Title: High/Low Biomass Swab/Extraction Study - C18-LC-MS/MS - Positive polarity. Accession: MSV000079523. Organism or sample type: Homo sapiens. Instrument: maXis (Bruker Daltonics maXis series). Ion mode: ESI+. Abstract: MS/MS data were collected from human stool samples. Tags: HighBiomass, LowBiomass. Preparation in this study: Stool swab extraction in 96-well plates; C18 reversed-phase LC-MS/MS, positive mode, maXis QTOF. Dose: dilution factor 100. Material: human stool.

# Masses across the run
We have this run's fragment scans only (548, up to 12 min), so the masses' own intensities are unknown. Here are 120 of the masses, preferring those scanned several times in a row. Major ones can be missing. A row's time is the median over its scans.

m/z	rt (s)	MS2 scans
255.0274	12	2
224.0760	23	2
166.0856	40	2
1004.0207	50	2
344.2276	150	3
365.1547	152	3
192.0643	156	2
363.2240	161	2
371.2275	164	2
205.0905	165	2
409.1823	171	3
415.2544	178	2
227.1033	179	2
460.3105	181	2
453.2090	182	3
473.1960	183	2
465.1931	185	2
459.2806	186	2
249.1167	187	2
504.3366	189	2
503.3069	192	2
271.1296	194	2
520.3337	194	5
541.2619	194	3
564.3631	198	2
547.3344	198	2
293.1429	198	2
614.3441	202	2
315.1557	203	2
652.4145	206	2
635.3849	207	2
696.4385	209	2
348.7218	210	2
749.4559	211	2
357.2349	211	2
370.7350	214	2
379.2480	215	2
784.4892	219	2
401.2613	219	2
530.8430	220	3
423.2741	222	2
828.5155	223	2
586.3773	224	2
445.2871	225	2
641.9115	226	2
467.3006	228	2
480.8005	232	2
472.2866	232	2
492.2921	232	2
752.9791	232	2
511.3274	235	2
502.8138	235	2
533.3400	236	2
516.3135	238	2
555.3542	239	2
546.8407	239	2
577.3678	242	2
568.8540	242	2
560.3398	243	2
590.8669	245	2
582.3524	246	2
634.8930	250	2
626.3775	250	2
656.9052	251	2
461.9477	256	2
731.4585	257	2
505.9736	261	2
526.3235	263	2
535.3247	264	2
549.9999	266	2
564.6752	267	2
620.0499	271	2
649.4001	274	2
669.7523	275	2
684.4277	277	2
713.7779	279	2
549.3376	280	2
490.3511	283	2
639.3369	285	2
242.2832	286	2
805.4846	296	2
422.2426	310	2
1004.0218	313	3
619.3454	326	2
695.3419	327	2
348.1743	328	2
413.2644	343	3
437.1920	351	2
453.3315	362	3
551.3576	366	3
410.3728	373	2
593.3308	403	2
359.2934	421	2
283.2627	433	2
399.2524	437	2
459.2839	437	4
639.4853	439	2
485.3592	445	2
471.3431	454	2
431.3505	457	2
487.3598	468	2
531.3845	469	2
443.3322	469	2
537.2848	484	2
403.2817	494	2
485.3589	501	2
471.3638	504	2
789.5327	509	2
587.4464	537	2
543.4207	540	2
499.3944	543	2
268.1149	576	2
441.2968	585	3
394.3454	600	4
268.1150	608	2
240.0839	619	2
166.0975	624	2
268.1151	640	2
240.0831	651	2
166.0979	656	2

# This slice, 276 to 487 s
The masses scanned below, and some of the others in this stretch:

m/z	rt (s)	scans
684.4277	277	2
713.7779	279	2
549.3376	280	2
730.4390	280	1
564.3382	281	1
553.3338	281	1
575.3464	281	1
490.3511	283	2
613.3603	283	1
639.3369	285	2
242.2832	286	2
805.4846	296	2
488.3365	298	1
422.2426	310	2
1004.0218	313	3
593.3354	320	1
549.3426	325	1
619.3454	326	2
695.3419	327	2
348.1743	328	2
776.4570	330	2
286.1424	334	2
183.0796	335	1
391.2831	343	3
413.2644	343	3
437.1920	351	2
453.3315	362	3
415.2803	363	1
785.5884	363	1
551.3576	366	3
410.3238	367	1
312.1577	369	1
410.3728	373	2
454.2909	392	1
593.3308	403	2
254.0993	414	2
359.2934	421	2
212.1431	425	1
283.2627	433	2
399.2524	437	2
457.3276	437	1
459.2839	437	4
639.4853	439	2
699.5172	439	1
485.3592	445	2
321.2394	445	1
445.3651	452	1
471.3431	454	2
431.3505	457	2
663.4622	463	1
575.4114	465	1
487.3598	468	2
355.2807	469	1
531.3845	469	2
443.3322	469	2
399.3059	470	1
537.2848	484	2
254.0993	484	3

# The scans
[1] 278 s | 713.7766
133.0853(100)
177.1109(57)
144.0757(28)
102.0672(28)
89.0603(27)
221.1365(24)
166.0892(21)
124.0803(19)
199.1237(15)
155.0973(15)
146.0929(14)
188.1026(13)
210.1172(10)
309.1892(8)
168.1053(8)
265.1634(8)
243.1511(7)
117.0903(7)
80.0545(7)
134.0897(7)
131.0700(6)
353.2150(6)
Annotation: By mass alone: 144.0757 C5H10N3O2+, 89.0603 C4H9O2+.

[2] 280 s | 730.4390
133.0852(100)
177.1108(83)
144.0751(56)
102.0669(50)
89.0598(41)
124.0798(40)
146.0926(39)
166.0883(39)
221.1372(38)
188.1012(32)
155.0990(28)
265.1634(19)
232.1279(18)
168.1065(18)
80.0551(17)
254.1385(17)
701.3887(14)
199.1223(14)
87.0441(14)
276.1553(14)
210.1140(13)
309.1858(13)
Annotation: By mass alone: 89.0598 C4H9O2+, 87.0441 C4H7O2+.

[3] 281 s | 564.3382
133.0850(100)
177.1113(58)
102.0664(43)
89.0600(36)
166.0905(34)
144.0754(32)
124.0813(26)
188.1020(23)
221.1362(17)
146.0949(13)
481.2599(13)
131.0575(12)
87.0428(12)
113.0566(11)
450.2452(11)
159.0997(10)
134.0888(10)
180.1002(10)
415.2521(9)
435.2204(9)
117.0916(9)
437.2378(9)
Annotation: By mass alone: 144.0754 C5H10N3O2+, 89.0600 C4H9O2+, 87.0428 C4H7O2+.

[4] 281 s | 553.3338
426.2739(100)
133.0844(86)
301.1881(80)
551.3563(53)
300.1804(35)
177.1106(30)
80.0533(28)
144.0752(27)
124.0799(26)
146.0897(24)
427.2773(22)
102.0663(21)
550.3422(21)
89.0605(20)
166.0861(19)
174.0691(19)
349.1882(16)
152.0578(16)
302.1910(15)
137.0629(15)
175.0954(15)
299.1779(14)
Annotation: By mass alone: 89.0605 C4H9O2+.

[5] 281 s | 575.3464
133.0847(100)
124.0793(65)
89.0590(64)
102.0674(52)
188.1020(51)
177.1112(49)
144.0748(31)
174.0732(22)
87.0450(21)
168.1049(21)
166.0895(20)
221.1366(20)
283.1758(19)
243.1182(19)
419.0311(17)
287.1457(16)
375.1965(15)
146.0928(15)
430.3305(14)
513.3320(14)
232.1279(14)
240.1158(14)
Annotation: By mass alone: 89.0590 C4H9O2+, 87.0450 C4H7O2+.

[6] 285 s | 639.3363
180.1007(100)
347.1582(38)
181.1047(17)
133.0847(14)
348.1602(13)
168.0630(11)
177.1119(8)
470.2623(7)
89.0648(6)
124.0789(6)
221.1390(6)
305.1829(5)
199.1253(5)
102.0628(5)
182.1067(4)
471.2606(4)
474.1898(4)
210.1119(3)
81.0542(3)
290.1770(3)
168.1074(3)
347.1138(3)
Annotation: Likely formula C34H46N4O8 ([M+H]+, ion C34H47N4O8+).
Peaks:
  305.1829 C12H25N4O5+

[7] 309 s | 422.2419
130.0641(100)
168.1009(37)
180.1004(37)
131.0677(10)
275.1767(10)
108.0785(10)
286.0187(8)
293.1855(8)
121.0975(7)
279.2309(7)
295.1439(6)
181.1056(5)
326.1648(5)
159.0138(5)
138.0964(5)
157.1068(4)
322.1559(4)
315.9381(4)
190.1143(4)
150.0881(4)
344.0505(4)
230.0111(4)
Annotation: Likely formula C25H31N3O3 ([M+H]+, ion C25H32N3O3+).
Peaks:
  121.0975 C4H13N2O2+
  130.0641 C9H8N+
  150.0881 C4H12N3O3+
  168.1009 C9H14NO2+
  180.1004 C10H14NO2+
  275.1767 C16H23N2O2+ (loss of C9H9NO)
  293.1855 C16H25N2O3+ (loss of C9H7N)
  295.1439 C18H19N2O2+ (loss of C7H13NO)
  322.1559 C19H20N3O2+ (loss of C6H12O)
  326.1648 C22H20N3+

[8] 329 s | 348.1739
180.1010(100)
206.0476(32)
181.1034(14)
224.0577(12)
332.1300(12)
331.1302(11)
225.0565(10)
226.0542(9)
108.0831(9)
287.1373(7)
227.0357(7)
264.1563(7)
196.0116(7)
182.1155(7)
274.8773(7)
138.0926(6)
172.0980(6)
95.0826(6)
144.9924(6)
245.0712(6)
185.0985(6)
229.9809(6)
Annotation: By mass alone: 138.0926 C8H12NO+.

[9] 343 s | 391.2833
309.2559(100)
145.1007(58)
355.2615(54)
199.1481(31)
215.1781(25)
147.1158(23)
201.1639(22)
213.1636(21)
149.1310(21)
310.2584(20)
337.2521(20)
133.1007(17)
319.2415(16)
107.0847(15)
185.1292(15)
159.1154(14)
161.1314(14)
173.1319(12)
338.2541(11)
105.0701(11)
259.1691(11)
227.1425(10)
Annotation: C24H38O4, seen as [M+H]+. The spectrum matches 12-Ketolithocholic acid, CC(CCC(=O)O)C1CCC2C3CCC4CC(O)CCC4(C)C3CC(=O)C12C (MSI level 2). Regioisomers cannot be ruled out by MS2. (Steroids and steroid derivatives).
Peaks:
  105.0701 C8H9+
  107.0847 C8H11+
  133.1007 C10H13+
  145.1007 C11H13+
  147.1158 C11H15+
  161.1314 C12H17+
  173.1319 C13H17+
  199.1481 C15H19+ (loss of C9H20O4)
  201.1639 C15H21+ (loss of C9H18O4)
  213.1636 C16H21+ (loss of C8H18O4)
  215.1781 C16H23+ (loss of C8H16O4)
  259.1691 C17H23O2+ (loss of C7H16O2)
  309.2559 C23H33+
  319.2415 C24H31+
  337.2521 C24H33O+ (loss of 3 H2O)
  355.2615 C24H35O2+ (loss of 2 H2O)

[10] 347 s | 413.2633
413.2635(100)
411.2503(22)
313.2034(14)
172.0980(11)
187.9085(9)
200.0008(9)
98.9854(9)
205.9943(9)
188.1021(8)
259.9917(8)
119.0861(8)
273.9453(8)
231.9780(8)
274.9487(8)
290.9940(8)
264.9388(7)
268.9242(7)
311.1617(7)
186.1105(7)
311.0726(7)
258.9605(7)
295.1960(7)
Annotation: Elutes with scan 9, and together they fit one molecule, C24H38O4, as [M+H]+ there and [M+Na]+ here. The ion is then C24H38NaO4+.

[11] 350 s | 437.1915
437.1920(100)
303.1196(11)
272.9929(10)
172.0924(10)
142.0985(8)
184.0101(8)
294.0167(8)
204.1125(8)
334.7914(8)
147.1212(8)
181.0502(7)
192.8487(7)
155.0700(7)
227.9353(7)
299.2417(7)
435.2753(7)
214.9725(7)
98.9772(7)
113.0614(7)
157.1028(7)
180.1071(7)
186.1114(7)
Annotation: Ion formula probably C24H30NaO6+. This scan alone may not settle the call.

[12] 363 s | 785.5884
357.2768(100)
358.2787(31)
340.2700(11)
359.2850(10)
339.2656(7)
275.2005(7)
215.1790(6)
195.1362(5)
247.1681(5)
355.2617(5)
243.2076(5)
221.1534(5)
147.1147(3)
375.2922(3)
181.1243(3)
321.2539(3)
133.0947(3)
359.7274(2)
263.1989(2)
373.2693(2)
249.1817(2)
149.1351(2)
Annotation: Tentatively ChenoDeoxyCholic acid, CC(CCC(=O)O)C1CCC2C3C(O)CC4CC(O)CCC4(C)C3CCC12C or a related isomer (C24H40O4, [2M+H]+). Another ion of the same compound would help confirm this.
Peaks:
  215.1790 C16H23+
  221.1534 C14H21O2+
  247.1681 C16H23O2+
  275.2005 C18H27O2+
  339.2656 C24H35O+
  355.2617 C24H35O2+
  357.2768 C24H37O2+

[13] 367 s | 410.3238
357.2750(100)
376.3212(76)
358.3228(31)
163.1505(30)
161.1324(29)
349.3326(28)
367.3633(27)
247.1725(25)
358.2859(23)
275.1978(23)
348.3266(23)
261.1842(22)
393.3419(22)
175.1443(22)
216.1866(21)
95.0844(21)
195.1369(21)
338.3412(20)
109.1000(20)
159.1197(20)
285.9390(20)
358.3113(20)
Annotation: Comes out with scan 12, and together they fit one molecule, C24H40O4, as [2M+H]+ there and [M+NH4]+ here. That would make the ion C24H44NO4+.

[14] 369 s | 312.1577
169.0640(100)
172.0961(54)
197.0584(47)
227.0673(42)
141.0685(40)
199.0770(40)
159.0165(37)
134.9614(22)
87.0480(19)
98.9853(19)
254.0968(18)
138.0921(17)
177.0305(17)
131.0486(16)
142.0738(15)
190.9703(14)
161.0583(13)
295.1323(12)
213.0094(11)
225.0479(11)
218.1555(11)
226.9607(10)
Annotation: [M+H]+ of C19H21NO3; best candidate, uncertain: Piperettine, O=C(C=CC=CC=Cc1ccc2c(c1)OCO2)N1CCCCC1.
Peaks:
  131.0486 C9H7O+ (loss of C10H15NO2)
  138.0921 C8H12NO+ (loss of C11H10O2)
  141.0685 C11H9+ (loss of C8H13NO3)
  161.0583 C10H9O2+ (loss of C9H13NO)
  169.0640 C12H9O+ (loss of C7H13NO2)
  172.0961 C8H14NO3+ (loss of C11H8)
  197.0584 C13H9O2+ (loss of C6H13NO)
  199.0770 C13H11O2+ (loss of C6H11NO)
  295.1323 C19H19O3+ (loss of NH3)
Ranked candidates for C19H21NO3 [M+H]+:
  Piperettine, O=C(C=CC=CC=Cc1ccc2c(c1)OCO2)N1CCCCC1, p=54%
  something else, p=46%

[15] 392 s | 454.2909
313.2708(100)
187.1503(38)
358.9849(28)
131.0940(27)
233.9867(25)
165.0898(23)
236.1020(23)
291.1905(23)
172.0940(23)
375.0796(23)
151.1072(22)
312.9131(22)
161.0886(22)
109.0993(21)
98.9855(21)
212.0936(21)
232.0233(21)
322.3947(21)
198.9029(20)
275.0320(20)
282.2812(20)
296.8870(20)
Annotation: Ion formula C21H45NO7P+; adduct and structure open. This scan alone may not settle the call.

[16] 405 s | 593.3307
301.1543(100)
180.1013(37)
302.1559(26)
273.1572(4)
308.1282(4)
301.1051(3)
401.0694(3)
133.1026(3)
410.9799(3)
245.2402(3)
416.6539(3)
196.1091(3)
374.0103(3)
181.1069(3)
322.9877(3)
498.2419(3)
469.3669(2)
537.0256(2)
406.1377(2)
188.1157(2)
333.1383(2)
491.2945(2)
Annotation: [M+H]+ of C33H44N4O6; best candidate, uncertain: Urobilinogen, CCC1=C(C)C(Cc2[nH]c(Cc3[nH]c(CC4NC(=O)C(C)=C4CC)c(C)c3CCC(=O)O)c(CCC(=O)O)c2C)NC1=O. Class: Tetrapyrroles and derivatives.
Peaks:
  180.1013 C10H14NO2+
  301.1543 C17H21N2O3+
Ranked candidates for C33H44N4O6 [M+H]+:
  Urobilinogen, CCC1=C(C)C(Cc2[nH]c(Cc3[nH]c(CC4NC(=O)C(C)=C4CC)c(C)c3CCC(=O)O)c(CCC(=O)O)c2C)NC1=O, p=57%
  something else, p=43%

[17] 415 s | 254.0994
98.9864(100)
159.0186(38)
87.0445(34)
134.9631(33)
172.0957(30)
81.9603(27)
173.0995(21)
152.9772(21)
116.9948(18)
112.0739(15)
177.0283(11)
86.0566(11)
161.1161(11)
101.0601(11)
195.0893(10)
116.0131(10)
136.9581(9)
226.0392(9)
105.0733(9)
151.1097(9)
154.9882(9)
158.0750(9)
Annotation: By mass alone: 87.0445 C4H7O2+.

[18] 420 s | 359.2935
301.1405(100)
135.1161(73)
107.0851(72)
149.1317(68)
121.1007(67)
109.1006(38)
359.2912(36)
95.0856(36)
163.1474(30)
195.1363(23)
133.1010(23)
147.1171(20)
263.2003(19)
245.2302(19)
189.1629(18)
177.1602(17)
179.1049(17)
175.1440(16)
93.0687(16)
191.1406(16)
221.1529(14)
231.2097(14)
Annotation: Ion formula C24H39O2+; adduct and structure open. Class: Steroids and steroid derivatives.
Peaks:
  93.0687 C7H9+
  95.0856 C7H11+
  107.0851 C8H11+
  109.1006 C8H13+
  121.1007 C9H13+
  133.1010 C10H13+
  135.1161 C10H15+
  147.1171 C11H15+
  149.1317 C11H17+
  163.1474 C12H19+ (loss of C12H20O2)
  189.1629 C14H21+ (loss of C10H18O2)
  195.1363 C12H19O2+ (loss of C12H20)
  221.1529 C14H21O2+ (loss of C10H18)
  231.2097 C17H27+ (loss of C7H12O2)
  263.2003 C17H27O2+ (loss of C7H12)
  359.2912 precursor

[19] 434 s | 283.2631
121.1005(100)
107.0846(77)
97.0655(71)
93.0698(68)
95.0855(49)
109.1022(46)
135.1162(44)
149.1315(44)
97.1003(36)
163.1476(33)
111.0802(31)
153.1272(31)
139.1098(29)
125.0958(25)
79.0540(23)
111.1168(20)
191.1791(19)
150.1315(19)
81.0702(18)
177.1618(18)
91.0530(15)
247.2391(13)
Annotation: Likely formula C18H34O2 ([M+H]+, ion C18H35O2+). Class: Fatty Acyls.
Peaks:
  79.0540 C6H7+
  81.0702 C6H9+
  91.0530 C7H7+
  93.0698 C7H9+
  95.0855 C7H11+ (loss of C11H24O2)
  97.0655 C6H9O+ (loss of C12H26O)
  97.1003 C7H13+ (loss of C11H22O2)
  107.0846 C8H11+
  109.1022 C8H13+ (loss of C10H22O2)
  111.0802 C7H11O+ (loss of C11H24O)
  111.1168 C8H15+ (loss of C10H20O2)
  121.1005 C9H13+
  125.0958 C8H13O+ (loss of C10H22O)
  135.1162 C10H15+
  149.1315 C11H17+
  153.1272 C10H17O+ (loss of C8H18O)

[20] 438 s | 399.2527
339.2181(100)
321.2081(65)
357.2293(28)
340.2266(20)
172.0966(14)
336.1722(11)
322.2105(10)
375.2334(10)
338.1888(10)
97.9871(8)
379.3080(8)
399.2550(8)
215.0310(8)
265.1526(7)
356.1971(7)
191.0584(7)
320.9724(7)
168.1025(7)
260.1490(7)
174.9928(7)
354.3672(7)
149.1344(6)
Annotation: No annotation.

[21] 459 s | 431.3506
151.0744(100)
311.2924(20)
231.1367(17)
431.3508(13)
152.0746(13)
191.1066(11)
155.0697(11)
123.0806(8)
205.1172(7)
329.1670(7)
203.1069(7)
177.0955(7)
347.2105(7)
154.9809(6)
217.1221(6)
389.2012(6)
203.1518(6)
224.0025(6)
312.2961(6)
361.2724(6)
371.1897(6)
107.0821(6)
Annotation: Tentative formulas, best first: C28H47O3+, score 0.40; C23H47N2O5+, score 0.08.

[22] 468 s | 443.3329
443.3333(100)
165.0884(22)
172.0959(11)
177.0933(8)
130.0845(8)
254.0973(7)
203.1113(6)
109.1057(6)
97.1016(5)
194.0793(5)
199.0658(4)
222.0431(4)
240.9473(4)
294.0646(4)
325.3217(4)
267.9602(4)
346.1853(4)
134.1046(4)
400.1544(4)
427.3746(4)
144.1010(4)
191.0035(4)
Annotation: By mass alone: 97.1016 C7H13+.

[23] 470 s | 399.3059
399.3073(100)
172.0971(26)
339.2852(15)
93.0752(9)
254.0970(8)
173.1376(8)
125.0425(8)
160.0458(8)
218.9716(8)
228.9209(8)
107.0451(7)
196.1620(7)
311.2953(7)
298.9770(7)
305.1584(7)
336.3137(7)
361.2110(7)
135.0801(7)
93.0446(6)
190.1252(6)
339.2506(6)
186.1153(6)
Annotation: Losses from the precursor: C2H4O2 to 339.2852.

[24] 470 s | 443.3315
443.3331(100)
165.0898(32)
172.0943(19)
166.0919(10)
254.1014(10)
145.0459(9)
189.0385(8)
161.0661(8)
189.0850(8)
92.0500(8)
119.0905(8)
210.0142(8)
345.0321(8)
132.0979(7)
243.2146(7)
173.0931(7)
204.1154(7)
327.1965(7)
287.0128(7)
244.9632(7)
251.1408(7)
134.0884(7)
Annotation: By mass alone: 92.0500 C6H6N+.

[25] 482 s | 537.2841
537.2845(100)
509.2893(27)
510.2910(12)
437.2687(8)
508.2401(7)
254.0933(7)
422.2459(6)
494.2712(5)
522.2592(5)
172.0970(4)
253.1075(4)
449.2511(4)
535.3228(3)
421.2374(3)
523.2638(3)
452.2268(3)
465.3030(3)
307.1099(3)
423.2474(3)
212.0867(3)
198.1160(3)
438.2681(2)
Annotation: Losses from the precursor: CO to 509.2893.

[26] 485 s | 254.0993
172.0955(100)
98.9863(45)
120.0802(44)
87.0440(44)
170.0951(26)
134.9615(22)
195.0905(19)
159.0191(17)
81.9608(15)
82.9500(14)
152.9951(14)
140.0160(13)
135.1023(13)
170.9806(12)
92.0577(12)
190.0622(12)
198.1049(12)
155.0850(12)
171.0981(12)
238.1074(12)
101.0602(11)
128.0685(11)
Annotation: By mass alone: 87.0440 C4H7O2+.

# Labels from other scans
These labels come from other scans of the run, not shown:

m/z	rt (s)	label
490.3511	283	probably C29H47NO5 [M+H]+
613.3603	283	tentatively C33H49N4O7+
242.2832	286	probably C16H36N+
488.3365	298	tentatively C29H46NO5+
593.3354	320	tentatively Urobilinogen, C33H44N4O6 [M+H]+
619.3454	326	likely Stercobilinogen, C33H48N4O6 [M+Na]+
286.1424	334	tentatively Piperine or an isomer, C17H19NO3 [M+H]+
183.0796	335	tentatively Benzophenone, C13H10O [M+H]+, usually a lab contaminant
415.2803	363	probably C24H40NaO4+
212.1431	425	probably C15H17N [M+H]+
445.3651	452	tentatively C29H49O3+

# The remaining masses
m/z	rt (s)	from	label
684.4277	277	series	probably an ethoxylated polymer, in a series 44.026 Da apart in neutral mass
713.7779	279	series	probably an ethoxylated polymer, in a series 44.026 Da apart in neutral mass
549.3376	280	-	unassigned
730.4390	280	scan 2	unassigned
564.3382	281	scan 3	unassigned
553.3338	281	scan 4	unassigned
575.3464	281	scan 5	unassigned
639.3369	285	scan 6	probably C34H46N4O8 [M+H]+
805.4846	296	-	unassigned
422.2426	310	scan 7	probably C25H31N3O3 [M+H]+
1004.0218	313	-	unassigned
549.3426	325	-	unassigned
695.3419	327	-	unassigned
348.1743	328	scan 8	unassigned
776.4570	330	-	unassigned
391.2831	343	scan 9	putatively 12-Ketolithocholic acid, C24H38O4 [M+H]+
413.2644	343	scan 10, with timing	probably [M+Na]+ of the molecule that gives 391.2831 (putatively 12-Ketolithocholic acid)
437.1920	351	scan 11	tentatively C24H30NaO6+
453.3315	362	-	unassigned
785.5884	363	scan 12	tentatively ChenoDeoxyCholic acid or an isomer, C24H40O4 [2M+H]+
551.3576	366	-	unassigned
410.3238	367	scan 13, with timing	probably [M+NH4]+ of the molecule that gives 785.5884 (tentatively ChenoDeoxyCholic acid or an isomer)
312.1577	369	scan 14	tentatively Piperettine, C19H21NO3 [M+H]+
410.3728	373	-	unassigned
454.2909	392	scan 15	probably C21H45NO7P+
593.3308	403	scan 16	tentatively Urobilinogen, C33H44N4O6 [M+H]+
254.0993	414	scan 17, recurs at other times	unassigned (perhaps background, or a peak's tail)
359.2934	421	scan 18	C24H39O2+
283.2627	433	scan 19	probably C18H34O2 [M+H]+
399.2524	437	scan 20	unassigned
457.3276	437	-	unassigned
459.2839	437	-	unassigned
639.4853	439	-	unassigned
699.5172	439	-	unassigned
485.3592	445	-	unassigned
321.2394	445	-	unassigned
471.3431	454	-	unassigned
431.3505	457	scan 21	unassigned
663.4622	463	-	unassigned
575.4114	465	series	probably an ethoxylated polymer, in a series 44.026 Da apart in neutral mass
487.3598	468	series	probably an ethoxylated polymer, in a series 44.026 Da apart in neutral mass
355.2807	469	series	probably an ethoxylated polymer, in a series 44.026 Da apart in neutral mass
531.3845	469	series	probably an ethoxylated polymer, in a series 44.026 Da apart in neutral mass
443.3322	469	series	probably an ethoxylated polymer, in a series 44.026 Da apart in neutral mass
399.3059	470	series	probably an ethoxylated polymer, in a series 44.026 Da apart in neutral mass
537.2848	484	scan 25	unassigned
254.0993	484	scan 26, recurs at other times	unassigned (perhaps background, or a peak's tail)

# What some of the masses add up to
- At 343 s, 2 masses probably come from one molecule, putatively 12-Ketolithocholic acid (C24H38O4): 391.2831 [M+H]+ and 413.2644 [M+Na]+.
- At 363 s, 2 masses probably come from one molecule, tentatively ChenoDeoxyCholic acid or an isomer (C24H40O4): 785.5884 [2M+H]+ and 410.3238 [M+NH4]+.